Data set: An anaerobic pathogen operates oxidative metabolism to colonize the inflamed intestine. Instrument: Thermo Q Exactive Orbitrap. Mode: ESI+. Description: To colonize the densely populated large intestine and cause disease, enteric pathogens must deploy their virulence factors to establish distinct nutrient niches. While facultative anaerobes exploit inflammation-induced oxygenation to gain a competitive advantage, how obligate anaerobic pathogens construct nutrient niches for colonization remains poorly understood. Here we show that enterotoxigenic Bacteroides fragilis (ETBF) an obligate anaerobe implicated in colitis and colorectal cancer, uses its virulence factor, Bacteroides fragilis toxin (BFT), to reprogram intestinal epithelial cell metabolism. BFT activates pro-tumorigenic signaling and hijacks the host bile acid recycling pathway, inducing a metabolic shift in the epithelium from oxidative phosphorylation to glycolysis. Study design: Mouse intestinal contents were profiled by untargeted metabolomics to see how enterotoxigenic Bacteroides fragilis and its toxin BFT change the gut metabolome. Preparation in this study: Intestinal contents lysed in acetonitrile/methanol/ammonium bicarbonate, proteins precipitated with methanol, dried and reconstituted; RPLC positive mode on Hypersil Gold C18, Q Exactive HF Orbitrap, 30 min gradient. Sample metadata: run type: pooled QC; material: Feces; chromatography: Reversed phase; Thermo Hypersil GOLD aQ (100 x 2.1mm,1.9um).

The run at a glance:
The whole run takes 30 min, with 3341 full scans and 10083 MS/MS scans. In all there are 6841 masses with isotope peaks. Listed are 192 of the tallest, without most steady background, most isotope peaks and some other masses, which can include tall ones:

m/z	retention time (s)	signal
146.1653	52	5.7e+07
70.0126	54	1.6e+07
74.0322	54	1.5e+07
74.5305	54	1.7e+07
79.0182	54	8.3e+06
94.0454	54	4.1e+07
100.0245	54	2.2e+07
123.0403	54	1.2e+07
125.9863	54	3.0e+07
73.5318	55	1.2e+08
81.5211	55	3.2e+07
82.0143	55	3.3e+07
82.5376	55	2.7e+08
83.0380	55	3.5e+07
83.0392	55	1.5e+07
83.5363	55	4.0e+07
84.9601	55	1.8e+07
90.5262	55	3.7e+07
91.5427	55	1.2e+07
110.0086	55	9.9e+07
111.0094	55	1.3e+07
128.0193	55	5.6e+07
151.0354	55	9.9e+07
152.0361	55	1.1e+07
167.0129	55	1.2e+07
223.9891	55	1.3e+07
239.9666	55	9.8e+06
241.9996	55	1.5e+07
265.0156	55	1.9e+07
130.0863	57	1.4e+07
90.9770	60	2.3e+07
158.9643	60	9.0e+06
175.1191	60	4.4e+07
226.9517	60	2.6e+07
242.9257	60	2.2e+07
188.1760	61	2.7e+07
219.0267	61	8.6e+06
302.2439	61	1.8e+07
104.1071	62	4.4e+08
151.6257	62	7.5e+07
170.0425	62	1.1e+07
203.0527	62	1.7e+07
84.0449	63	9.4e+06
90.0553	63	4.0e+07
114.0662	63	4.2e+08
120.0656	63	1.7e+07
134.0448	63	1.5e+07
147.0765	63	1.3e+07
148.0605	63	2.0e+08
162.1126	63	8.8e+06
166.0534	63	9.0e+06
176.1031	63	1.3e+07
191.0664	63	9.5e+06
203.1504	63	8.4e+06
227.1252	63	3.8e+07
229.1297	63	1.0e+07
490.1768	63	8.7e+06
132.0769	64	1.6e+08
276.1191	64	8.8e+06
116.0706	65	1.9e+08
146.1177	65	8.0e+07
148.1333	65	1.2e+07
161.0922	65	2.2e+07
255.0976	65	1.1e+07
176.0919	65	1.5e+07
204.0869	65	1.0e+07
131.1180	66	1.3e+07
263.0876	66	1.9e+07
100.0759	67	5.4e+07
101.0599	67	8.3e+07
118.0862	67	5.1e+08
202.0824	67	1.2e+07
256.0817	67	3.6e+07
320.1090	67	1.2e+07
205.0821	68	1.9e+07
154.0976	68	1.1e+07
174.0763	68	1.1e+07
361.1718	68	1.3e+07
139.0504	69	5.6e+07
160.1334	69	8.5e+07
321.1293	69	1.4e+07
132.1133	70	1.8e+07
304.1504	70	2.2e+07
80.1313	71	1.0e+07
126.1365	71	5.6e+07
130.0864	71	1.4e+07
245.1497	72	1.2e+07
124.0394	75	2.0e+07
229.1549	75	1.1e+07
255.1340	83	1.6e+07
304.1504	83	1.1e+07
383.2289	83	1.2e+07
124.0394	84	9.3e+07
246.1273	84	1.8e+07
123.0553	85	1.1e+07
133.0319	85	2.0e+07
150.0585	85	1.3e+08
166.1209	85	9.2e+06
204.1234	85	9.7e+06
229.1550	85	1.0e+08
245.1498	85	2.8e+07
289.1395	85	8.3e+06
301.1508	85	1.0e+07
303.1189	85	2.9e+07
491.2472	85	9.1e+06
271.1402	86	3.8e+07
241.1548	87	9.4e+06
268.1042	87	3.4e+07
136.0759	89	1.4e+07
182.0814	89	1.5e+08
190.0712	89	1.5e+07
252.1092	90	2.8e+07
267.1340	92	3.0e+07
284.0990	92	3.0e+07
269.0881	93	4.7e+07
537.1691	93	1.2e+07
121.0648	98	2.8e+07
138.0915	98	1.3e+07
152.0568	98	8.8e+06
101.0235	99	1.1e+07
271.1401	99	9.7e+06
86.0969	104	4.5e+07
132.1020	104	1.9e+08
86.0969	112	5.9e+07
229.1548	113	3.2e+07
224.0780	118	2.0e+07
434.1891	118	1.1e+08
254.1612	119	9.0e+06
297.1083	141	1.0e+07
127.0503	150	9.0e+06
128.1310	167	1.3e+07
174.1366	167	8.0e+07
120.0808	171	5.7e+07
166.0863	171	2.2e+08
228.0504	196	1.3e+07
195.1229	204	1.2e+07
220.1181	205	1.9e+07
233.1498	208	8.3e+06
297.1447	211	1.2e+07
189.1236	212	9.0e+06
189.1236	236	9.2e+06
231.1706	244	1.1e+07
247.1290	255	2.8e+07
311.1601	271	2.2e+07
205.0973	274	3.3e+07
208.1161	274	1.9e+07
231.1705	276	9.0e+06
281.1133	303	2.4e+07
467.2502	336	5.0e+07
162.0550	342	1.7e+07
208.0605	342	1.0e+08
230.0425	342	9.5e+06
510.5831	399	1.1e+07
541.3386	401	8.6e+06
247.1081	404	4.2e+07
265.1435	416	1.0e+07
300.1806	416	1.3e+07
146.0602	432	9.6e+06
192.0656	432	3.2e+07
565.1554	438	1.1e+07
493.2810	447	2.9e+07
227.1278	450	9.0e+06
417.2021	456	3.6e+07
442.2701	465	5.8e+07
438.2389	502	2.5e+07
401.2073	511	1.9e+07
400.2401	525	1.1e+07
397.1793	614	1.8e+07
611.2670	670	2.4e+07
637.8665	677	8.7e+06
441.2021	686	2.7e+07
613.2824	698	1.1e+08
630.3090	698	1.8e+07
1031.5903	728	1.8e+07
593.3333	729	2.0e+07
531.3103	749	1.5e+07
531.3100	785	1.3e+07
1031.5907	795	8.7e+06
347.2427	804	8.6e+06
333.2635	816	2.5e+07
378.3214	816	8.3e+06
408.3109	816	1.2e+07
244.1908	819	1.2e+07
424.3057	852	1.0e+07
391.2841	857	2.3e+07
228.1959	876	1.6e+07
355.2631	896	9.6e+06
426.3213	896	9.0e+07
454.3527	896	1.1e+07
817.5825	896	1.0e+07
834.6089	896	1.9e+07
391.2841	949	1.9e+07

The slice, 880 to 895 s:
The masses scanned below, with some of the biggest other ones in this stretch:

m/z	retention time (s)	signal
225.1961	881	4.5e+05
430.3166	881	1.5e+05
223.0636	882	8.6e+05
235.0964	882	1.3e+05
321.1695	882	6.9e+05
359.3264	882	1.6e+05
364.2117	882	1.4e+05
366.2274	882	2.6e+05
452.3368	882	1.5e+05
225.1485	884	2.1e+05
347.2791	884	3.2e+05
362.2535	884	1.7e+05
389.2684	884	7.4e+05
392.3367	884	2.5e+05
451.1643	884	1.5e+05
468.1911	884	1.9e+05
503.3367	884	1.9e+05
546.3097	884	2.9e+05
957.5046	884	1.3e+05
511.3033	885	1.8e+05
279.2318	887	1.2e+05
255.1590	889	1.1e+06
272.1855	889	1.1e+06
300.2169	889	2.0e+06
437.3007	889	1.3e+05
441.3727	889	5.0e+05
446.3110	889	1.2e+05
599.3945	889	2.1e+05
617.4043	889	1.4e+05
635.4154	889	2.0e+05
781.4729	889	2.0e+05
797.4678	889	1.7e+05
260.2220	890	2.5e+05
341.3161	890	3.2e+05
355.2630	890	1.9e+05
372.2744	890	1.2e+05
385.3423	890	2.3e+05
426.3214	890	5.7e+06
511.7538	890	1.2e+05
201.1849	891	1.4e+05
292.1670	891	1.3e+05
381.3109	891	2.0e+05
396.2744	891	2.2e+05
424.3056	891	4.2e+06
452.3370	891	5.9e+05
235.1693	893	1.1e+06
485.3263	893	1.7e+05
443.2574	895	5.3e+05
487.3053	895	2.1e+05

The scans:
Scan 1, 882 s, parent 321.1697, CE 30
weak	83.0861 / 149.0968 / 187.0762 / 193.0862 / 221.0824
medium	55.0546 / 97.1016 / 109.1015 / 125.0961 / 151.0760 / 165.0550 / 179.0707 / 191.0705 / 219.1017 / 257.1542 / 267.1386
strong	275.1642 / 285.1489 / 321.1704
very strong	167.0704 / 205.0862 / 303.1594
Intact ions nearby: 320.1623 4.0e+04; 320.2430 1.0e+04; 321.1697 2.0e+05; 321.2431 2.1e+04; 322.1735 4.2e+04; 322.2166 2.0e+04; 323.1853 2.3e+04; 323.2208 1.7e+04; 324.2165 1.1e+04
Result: Composition C18H25O5+; not identified further. Confidence 0.93.
Assigned peaks: 321.1704 = C18H25O5+ (precursor) | 303.1594 = C18H23O4+ | 285.1489 = C18H21O3+ | 275.1642 = C17H23O3+ | 267.1386 = C18H19O2+ | 257.1542 = C17H21O2+ | 219.1017 = C13H15O3+ | 205.0862 = C12H13O3+ | 191.0705 = C11H11O3+ | 179.0707 = C10H11O3+ | 167.0704 = C9H11O3+ | 165.0550 = C9H9O3+ | 151.0760 = C9H11O2+ | 125.0961 = C8H13O+ | 109.1015 = C8H13+ | 97.1016 = C7H13+ | 55.0546 = C4H7+

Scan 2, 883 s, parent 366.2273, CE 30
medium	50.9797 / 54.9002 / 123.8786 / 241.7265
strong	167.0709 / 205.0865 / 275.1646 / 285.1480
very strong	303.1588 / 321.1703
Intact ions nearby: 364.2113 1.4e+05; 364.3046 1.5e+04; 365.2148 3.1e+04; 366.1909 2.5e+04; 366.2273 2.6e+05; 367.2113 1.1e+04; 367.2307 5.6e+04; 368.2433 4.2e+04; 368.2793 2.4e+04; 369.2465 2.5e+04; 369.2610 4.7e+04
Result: Ion formula probably C20H32NO5+. Confidence 0.83.
Assigned peaks: 321.1703 = C18H25O5+ | 303.1588 = C18H23O4+ | 285.1480 = C18H21O3+ | 275.1646 = C17H23O3+ | 205.0865 = C12H13O3+ | 167.0709 = C9H11O3+

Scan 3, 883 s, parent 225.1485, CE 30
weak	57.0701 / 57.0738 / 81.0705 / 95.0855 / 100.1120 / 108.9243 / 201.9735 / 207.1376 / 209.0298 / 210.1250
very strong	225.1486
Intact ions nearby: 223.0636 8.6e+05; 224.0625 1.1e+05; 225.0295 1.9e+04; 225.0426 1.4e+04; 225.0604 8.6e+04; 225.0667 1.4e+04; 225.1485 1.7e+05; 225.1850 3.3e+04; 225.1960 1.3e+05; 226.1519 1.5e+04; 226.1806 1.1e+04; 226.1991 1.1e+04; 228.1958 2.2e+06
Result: Ion formula probably C13H21O3+. Confidence 0.74. The spectrum may be mixed.
Possible structures for C13H20O3 [M+H]+ (probability): CC12CCC(O)C(C)(C)C13C=CC(C2)OO3 (0.14) | CC12CCCCC13OOC(O3)C1CCCC12 (0.04) | none of these (0.82)
Assigned peaks: 225.1486 = C13H21O3+ (precursor) | 210.1250 = C12H18O3+• | 207.1376 = C13H19O2+ | 95.0855 = C7H11+ | 81.0705 = C6H9+ | 57.0701 = C4H9+

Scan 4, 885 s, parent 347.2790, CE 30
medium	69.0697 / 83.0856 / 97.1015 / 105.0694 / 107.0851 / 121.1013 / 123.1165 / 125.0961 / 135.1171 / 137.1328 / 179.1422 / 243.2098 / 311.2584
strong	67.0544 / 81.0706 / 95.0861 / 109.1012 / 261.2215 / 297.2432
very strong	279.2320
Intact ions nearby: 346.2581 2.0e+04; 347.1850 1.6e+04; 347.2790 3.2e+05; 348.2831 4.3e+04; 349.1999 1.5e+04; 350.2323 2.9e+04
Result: Ion C19H39O5+, likely [M+H]+ of C19H38O5; structure open. Confidence 0.99. Likely class: Fatty Acyls.
Possible structures for C19H38O5 [M+H]+ (probability): 9,18-dihydroxy-10-methoxyoctadecanoic acid, COC(CCCCCCCCO)C(O)CCCCCCCC(=O)O (0.05) | 10,18-dihydroxy-9-methoxyoctadecanoic acid, COC(CCCCCCCC(=O)O)C(O)CCCCCCCCO (0.05) | methyl 9,10,18-trihydroxyoctadecanoate, COC(=O)CCCCCCCC(O)C(O)CCCCCCCCO (0.03) | none of these (0.87)
Assigned peaks: 311.2584 = C19H35O3+ | 297.2432 = C18H33O3+ | 279.2320 = C18H31O2+ | 261.2215 = C18H29O+ | 137.1328 = C10H17+ | 135.1171 = C10H15+ | 125.0961 = C8H13O+ | 123.1165 = C9H15+ | 121.1013 = C9H13+ | 109.1012 = C8H13+ | 107.0851 = C8H11+ | 105.0694 = C8H9+ | 97.1015 = C7H13+ | 95.0861 = C7H11+ | 83.0856 = C6H11+ | 81.0706 = C6H9+ | 69.0697 = C5H9+ | 67.0544 = C5H7+

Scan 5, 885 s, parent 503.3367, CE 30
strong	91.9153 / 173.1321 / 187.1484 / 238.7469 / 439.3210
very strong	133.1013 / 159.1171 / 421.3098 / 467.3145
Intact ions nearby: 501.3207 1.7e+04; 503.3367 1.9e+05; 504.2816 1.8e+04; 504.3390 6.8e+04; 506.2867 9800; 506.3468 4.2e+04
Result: Composition C30H47O6+; not identified further. Confidence 0.95.
Assigned peaks: 467.3145 = C30H43O4+ | 439.3210 = C29H43O3+ | 421.3098 = C29H41O2+ | 187.1484 = C14H19+ | 173.1321 = C13H17+ | 159.1171 = C12H15+ | 133.1013 = C10H13+

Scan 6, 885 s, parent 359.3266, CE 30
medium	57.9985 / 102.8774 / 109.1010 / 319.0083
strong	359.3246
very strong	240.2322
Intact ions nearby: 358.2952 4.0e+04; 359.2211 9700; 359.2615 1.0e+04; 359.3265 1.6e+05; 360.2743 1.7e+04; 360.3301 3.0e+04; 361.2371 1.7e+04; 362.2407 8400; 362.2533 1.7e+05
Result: Ion formula probably C20H43N2O3+. Confidence 0.79.
Assigned peaks: 359.3246 = C20H43N2O3+ (precursor) | 240.2322 = C15H30NO+ | 109.1010 = C8H13+

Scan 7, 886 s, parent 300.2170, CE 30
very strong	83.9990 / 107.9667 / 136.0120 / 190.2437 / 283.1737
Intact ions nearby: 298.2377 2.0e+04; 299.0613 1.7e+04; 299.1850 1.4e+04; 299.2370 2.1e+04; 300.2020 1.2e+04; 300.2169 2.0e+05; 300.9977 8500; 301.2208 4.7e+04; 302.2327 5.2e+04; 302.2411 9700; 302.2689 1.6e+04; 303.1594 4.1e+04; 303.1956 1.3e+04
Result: Ion formula probably C16H30NO4+. A better scan would help confirm this.

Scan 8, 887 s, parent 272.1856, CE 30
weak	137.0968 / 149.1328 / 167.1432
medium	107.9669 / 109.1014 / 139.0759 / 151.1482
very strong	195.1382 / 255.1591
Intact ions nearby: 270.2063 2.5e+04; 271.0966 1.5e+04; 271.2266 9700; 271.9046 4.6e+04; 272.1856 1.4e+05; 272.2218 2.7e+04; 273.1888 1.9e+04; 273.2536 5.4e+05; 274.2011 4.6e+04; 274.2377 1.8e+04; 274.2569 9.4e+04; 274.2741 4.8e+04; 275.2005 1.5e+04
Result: Composition C14H26NO4+; not identified further. Confidence 1.00.
Assigned peaks: 255.1591 = C14H23O4+ | 195.1382 = C12H19O2+ | 151.1482 = C11H19+ | 139.0759 = C8H11O2+ | 109.1014 = C8H13+

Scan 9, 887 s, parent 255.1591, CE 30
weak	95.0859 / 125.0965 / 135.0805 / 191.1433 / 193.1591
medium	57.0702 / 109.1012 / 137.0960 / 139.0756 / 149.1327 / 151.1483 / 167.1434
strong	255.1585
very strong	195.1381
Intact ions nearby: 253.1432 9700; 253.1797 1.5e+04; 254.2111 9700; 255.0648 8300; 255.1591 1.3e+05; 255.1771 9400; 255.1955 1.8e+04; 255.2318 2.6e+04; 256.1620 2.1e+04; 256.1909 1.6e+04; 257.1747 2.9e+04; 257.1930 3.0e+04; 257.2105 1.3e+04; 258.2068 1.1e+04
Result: Composition C14H23O4+; not identified further. Confidence 0.99.
Assigned peaks: 255.1585 = C14H23O4+ (precursor) | 195.1381 = C12H19O2+ | 167.1434 = C11H19O+ | 151.1483 = C11H19+ | 149.1327 = C11H17+ | 139.0756 = C8H11O2+ | 137.0960 = C9H13O+ | 109.1012 = C8H13+ | 57.0702 = C4H9+

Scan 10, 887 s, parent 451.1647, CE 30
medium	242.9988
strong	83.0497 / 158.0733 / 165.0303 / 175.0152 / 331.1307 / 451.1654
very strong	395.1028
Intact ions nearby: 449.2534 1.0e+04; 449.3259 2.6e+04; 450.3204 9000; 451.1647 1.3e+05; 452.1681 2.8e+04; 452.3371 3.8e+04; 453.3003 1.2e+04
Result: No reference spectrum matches. No formula scored well. Precursor loses C4H8 to 395.1028. Fragments with one fitting formula: 83.0497 C5H7O+.

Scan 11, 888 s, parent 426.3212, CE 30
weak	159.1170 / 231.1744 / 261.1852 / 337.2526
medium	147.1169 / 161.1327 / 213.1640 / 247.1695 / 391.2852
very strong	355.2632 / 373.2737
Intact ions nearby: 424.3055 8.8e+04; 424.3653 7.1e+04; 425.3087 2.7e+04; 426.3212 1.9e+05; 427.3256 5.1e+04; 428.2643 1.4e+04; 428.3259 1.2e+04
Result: [M+NH4]+, C24H40O5, CC(CCC(=O)O)C1CCC2C3C(O)CC4CC(O)CCC4(C)C3CC(O)C12C, cholic acid [level 2]. (Lipids and lipid-like molecules / Steroids and steroid derivatives).
Assigned peaks: 391.2852 = C24H39O4+ | 373.2737 = C24H37O3+ | 355.2632 = C24H35O2+ | 337.2526 = C24H33O+ | 213.1640 = C16H21+ | 161.1327 = C12H17+ | 159.1170 = C12H15+ | 147.1169 = C11H15+

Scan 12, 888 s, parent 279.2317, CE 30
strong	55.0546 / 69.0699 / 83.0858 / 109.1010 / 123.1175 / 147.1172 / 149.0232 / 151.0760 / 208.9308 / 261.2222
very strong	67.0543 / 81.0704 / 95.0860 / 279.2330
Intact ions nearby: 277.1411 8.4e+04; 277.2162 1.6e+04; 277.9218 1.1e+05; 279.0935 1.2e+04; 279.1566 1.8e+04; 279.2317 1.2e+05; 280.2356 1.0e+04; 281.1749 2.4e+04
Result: Composition C18H31O2+; not identified further. Confidence 1.00. Likely class: Fatty Acyls.
Assigned peaks: 279.2330 = C18H31O2+ (precursor) | 261.2222 = C18H29O+ | 151.0760 = C9H11O2+ | 147.1172 = C11H15+ | 123.1175 = C9H15+ | 109.1010 = C8H13+ | 95.0860 = C7H11+ | 83.0858 = C6H11+ | 81.0704 = C6H9+ | 69.0699 = C5H9+ | 67.0543 = C5H7+ | 55.0546 = C4H7+

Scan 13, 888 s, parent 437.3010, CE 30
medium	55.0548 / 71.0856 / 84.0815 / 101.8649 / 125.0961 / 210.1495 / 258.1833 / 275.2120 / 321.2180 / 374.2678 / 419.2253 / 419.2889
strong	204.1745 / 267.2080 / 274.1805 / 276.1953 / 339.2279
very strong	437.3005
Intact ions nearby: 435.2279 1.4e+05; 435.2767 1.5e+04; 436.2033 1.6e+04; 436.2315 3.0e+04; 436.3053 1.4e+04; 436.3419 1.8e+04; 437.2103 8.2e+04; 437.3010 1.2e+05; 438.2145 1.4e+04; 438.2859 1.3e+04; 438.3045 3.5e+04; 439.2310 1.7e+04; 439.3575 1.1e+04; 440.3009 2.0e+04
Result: Composition C24H41N2O5+; not identified further. Confidence 0.93.
Assigned peaks: 437.3005 = C24H41N2O5+ (precursor) | 339.2279 = C18H31N2O4+ | 321.2180 = C18H29N2O3+ | 276.1953 = C17H26NO2+ | 275.2120 = C17H27N2O+ | 274.1805 = C17H24NO2+ | 210.1495 = C12H20NO2+ | 204.1745 = C14H22N+ | 125.0961 = C8H13O+ | 84.0815 = C5H10N+ | 71.0856 = C5H11+ | 55.0548 = C4H7+

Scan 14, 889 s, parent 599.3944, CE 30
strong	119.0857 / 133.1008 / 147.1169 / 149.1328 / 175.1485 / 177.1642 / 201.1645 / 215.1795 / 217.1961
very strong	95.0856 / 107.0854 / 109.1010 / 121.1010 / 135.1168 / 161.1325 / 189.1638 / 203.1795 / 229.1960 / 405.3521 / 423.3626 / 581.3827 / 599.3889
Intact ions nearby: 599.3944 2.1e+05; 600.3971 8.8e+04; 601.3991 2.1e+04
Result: C36H54O7, [M+H]+: CC(=O)OCC1(C)C(OC(C)=O)CCC2(C)CC3CCC4C(=CC(=O)C5C(C)(C)C(OC(C)=O)CCC45C)CC3(C)CC21 or an isomer (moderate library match). Alternative with the same formula: CC(=O)OCC1(C)C(OC(C)=O)CCC2(C)CC3CCC4=C(CC(=O)C5C4(C)CCC(OC(C)=O)C5(C)C)CC3(C)CC21. Compound class: Organic acids and derivatives > Carboxylic acids and derivatives.
Assigned peaks: 599.3889 = C36H55O7+ (precursor) | 581.3827 = C36H53O6+ | 423.3626 = C30H47O+ | 405.3521 = C30H45+ | 229.1960 = C17H25+ | 217.1961 = C16H25+ | 215.1795 = C16H23+ | 203.1795 = C15H23+ | 201.1645 = C15H21+ | 189.1638 = C14H21+ | 177.1642 = C13H21+ | 175.1485 = C13H19+ | 161.1325 = C12H17+ | 149.1328 = C11H17+ | 147.1169 = C11H15+ | 135.1168 = C10H15+ | 133.1008 = C10H13+ | 121.1010 = C9H13+ | 119.0857 = C9H11+ | 109.1010 = C8H13+ | 107.0854 = C8H11+ | 95.0856 = C7H11+

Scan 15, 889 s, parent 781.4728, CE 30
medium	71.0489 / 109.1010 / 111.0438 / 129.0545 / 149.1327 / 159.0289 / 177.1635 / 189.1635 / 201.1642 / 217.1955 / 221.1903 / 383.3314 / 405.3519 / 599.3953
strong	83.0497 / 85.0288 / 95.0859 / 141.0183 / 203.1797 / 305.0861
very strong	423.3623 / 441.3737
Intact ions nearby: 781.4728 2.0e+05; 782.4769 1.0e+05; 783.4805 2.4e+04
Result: Ion C42H69O13+, likely [M+H]+ of C42H68O13; structure open. Confidence 0.97. Likely class: Prenol lipids.
Assigned peaks: 599.3953 = C36H55O7+ | 441.3737 = C30H49O2+ | 423.3623 = C30H47O+ | 405.3519 = C30H45+ | 383.3314 = C27H43O+ | 305.0861 = C12H17O9+ | 221.1903 = C15H25O+ | 217.1955 = C16H25+ | 203.1797 = C15H23+ | 201.1642 = C15H21+ | 189.1635 = C14H21+ | 177.1635 = C13H21+ | 159.0289 = C6H7O5+ | 149.1327 = C11H17+ | 141.0183 = C6H5O4+ | 129.0545 = C6H9O3+ | 111.0438 = C6H7O2+ | 109.1010 = C8H13+ | 95.0859 = C7H11+ | 85.0288 = C4H5O2+ | 83.0497 = C5H7O+ | 71.0489 = C4H7O+

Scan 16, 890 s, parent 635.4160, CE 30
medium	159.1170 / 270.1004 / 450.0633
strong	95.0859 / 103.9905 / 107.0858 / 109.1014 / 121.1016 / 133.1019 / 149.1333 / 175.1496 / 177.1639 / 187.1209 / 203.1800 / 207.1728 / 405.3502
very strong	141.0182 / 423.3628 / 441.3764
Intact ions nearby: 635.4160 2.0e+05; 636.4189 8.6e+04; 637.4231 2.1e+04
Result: Ion formula probably C36H59O9+. Confidence 0.78.
Assigned peaks: 423.3628 = C30H47O+ | 203.1800 = C15H23+ | 177.1639 = C13H21+ | 159.1170 = C12H15+ | 149.1333 = C11H17+ | 141.0182 = C6H5O4+ | 133.1019 = C10H13+ | 121.1016 = C9H13+ | 109.1014 = C8H13+ | 107.0858 = C8H11+ | 95.0859 = C7H11+

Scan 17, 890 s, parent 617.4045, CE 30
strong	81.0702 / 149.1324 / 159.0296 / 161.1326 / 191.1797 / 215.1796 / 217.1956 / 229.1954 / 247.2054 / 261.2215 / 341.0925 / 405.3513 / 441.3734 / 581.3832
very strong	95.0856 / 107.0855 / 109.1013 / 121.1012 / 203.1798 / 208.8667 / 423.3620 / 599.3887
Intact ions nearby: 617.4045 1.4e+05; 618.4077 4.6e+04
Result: Composition C36H57O8+; not identified further. Confidence 1.00.
Possible structures for C36H58O9 [M+H-H2O]+ (probability): soyasapogenol B 3-O-beta-glucuronide, CC1(C)CC(O)C2(C)CCC3(C)C(=CCC4C5(C)CCC(OC6OC(C(=O)O)C(O)C(O)C6O)C(C)(CO)C5CCC43C)C2C1 (0.21) | none of these (0.79)
Assigned peaks: 581.3832 = C36H53O6+ | 441.3734 = C30H49O2+ | 423.3620 = C30H47O+ | 405.3513 = C30H45+ | 261.2215 = C18H29O+ | 247.2054 = C17H27O+ | 229.1954 = C17H25+ | 217.1956 = C16H25+ | 215.1796 = C16H23+ | 203.1798 = C15H23+ | 191.1797 = C14H23+ | 161.1326 = C12H17+ | 159.0296 = C6H7O5+ | 149.1324 = C11H17+ | 121.1012 = C9H13+ | 109.1013 = C8H13+ | 107.0855 = C8H11+ | 95.0856 = C7H11+ | 81.0702 = C6H9+

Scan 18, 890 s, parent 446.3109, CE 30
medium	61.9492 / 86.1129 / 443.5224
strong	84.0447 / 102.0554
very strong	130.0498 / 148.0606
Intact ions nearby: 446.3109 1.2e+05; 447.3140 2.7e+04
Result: Ion C23H44NO7+, likely [M+H]+ of C23H43NO7; structure open. Confidence 0.97. Likely class: Carboxylic acids and derivatives.
Possible structures for C23H43NO7 [M+H]+ (probability): CCCCCCCCC(O)C(O)CCCCCCCC(=O)NC(CCC(=O)O)C(=O)O (in silico) (0.06) | O=C(O)CCC(NC(=O)CC(O)CCCCCCCCCCCCCCCO)C(=O)O (in silico) (0.05) | CCCCCC(OC(=O)CCC(N)C(=O)O)C(O)CCCCCCCCCCC(=O)O (0.05) | none of these (0.84)
Assigned peaks: 148.0606 = C5H10NO4+ | 130.0498 = C5H8NO3+ | 102.0554 = C4H8NO2+ | 84.0447 = C4H6NO+

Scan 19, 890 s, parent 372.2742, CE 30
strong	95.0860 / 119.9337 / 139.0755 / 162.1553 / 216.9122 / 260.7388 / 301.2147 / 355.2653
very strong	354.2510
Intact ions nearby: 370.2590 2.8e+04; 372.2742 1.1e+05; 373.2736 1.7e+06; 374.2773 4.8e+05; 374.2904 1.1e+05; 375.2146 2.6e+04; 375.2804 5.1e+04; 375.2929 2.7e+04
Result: Ion formula probably C20H38NO5+. This spectrum alone may not be enough to confirm it.

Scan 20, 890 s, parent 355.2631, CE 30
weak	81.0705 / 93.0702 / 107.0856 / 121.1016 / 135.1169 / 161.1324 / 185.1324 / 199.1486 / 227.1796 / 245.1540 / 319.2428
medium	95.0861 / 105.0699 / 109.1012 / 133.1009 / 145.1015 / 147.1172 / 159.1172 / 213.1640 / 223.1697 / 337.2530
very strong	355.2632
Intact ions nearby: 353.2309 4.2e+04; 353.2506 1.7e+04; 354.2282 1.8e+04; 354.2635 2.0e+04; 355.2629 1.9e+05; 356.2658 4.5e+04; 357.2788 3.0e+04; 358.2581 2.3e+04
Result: Comes out with scan 11, which has this ion among its fragments, so it may be a piece broken off in the ion source. Without that clue: Composition C24H35O2+; not identified further. Confidence 1.00. Likely class: Steroids and steroid derivatives.
Assigned peaks: 355.2632 = C24H35O2+ (precursor) | 337.2530 = C24H33O+ | 319.2428 = C24H31+ | 245.1540 = C16H21O2+ | 227.1796 = C17H23+ | 223.1697 = C14H23O2+ | 213.1640 = C16H21+ | 199.1486 = C15H19+ | 185.1324 = C14H17+ | 161.1324 = C12H17+ | 159.1172 = C12H15+ | 147.1172 = C11H15+ | 145.1015 = C11H13+ | 135.1169 = C10H15+ | 133.1009 = C10H13+ | 121.1016 = C9H13+ | 109.1012 = C8H13+ | 107.0856 = C8H11+ | 105.0699 = C8H9+ | 95.0861 = C7H11+ | 93.0702 = C7H9+ | 81.0705 = C6H9+

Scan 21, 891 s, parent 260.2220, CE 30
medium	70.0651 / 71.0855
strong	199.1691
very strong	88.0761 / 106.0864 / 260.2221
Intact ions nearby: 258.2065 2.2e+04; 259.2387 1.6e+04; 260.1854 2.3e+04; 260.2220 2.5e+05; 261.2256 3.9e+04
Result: Likely N,N-bis(2-hydroxyethyl)decanamide, CCCCCCCCCC(=O)N(CCO)CCO (C14H29NO3, [M+H]+). Confidence 0.77. Likely class: Fatty Acyls.
Possible structures for C14H29NO3 [M+H]+ (probability): N,N-bis(2-hydroxyethyl)decanamide, CCCCCCCCCC(=O)N(CCO)CCO (0.77) | none of these (0.23)
Assigned peaks: 260.2221 = C14H30NO3+ (precursor) | 199.1691 = C12H23O2+ | 106.0864 = C4H12NO2+ (piece *N(CCO)CCO) | 88.0761 = C4H10NO+ | 71.0855 = C5H11+ (piece *CCCCC) | 70.0651 = C4H8N+

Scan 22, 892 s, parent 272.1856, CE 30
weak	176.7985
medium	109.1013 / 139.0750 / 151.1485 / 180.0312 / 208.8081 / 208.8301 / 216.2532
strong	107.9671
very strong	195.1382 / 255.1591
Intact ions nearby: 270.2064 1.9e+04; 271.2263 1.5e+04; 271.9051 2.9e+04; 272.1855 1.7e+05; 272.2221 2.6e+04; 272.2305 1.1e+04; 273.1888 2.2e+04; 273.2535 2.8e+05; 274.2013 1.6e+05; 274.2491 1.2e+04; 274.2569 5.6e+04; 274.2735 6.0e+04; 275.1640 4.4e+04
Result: Ion C14H26NO4+, likely [M+NH4]+ of C14H22O4; structure open. Confidence 0.99.
Assigned peaks: 255.1591 = C14H23O4+ | 195.1382 = C12H19O2+ | 151.1485 = C11H19+ | 139.0750 = C8H11O2+ | 109.1013 = C8H13+

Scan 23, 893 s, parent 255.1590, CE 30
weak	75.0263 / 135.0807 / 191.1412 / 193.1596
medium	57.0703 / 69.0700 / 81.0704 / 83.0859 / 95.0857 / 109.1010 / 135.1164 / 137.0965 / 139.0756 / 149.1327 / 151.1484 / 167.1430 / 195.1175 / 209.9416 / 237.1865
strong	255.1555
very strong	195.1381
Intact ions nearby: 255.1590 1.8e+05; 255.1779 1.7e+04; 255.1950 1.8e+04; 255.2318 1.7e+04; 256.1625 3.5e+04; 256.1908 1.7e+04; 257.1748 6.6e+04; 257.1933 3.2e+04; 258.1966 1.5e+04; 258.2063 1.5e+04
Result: Appears at about the same time as scan 22, and the two masses fit one molecule, C14H22O4, as [M+NH4]+ there and [M+H]+ here. That would make the ion C14H23O4+.
Assigned peaks: 195.1381 = C12H19O2+ | 167.1430 = C11H19O+ | 151.1484 = C11H19+ | 149.1327 = C11H17+ | 139.0756 = C8H11O2+ | 137.0965 = C9H13O+ | 135.1164 = C10H15+ | 109.1010 = C8H13+ | 95.0857 = C7H11+ | 83.0859 = C6H11+ | 81.0704 = C6H9+ | 69.0700 = C5H9+ | 57.0703 = C4H9+

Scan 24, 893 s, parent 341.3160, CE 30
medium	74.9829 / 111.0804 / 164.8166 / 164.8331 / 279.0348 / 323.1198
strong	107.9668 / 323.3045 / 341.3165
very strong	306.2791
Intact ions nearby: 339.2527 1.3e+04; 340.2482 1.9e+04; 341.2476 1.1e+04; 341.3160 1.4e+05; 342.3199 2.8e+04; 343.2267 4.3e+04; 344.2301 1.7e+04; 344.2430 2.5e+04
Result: Composition C20H41N2O2+; not identified further. Confidence 1.00.
Assigned peaks: 341.3165 = C20H41N2O2+ (precursor) | 306.2791 = C20H36NO+ | 111.0804 = C7H11O+

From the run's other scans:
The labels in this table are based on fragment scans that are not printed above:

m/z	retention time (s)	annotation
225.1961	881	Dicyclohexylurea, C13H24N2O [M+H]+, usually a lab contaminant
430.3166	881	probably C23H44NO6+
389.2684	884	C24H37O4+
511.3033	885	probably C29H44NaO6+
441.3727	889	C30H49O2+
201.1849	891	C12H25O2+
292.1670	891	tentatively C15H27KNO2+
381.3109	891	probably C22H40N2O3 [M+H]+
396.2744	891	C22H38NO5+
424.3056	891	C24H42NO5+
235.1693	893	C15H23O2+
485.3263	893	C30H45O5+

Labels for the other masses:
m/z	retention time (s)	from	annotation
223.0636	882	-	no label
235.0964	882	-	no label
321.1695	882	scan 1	C18H25O5+
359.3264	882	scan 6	tentatively C20H43N2O3+
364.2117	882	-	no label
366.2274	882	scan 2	tentatively C20H32NO5+
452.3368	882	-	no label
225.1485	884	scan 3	tentatively C13H21O3+ (the spectrum may be mixed)
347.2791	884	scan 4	probably C19H38O5 [M+H]+
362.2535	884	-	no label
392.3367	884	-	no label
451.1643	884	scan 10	no label
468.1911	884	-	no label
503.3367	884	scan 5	C30H47O6+
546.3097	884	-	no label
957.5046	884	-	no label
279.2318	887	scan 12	C18H31O2+
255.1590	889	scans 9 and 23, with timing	probably [M+H]+ of the molecule that gives 272.1855 (C14H22O4)
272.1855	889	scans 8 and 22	probably C14H22O4 [M+NH4]+
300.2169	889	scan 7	tentatively C16H30NO4+
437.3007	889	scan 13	C24H41N2O5+
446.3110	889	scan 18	probably C23H43NO7 [M+H]+
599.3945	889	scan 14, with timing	tentatively CC(=O)OCC1(C)C(OC(C)=O)CCC2(C)CC3CCC4C(=CC(=O)C5C(C)(C)C(OC(C)=O)CCC45C)CC3(C)CC21 or an isomer, C36H54O7 [M+H]+, though it may just be an in-source fragment of the molecule that gives 781.4729 (C42H68O13)
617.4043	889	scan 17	C36H57O8+
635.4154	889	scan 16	tentatively C36H59O9+
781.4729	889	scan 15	probably C42H68O13 [M+H]+
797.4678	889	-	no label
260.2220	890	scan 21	likely N,N-bis(2-hydroxyethyl)decanamide, C14H29NO3 [M+H]+, usually a lab contaminant
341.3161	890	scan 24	C20H41N2O2+
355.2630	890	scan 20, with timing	C24H35O2+, probably an in-source fragment of the molecule that gives 426.3214 (putatively cholic acid)
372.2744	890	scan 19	tentatively C20H38NO5+
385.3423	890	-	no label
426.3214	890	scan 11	putatively cholic acid, C24H40O5 [M+NH4]+
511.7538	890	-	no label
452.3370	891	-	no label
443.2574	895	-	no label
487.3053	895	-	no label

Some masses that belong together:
- At 889 s, 2 masses probably come from one molecule, C14H22O4: 272.1855 [M+NH4]+ and 255.1590 [M+H]+.
- At 890 s, 2 masses probably come from one molecule, putatively cholic acid (C24H40O5): 426.3214 [M+NH4]+ and 355.2630 fragment.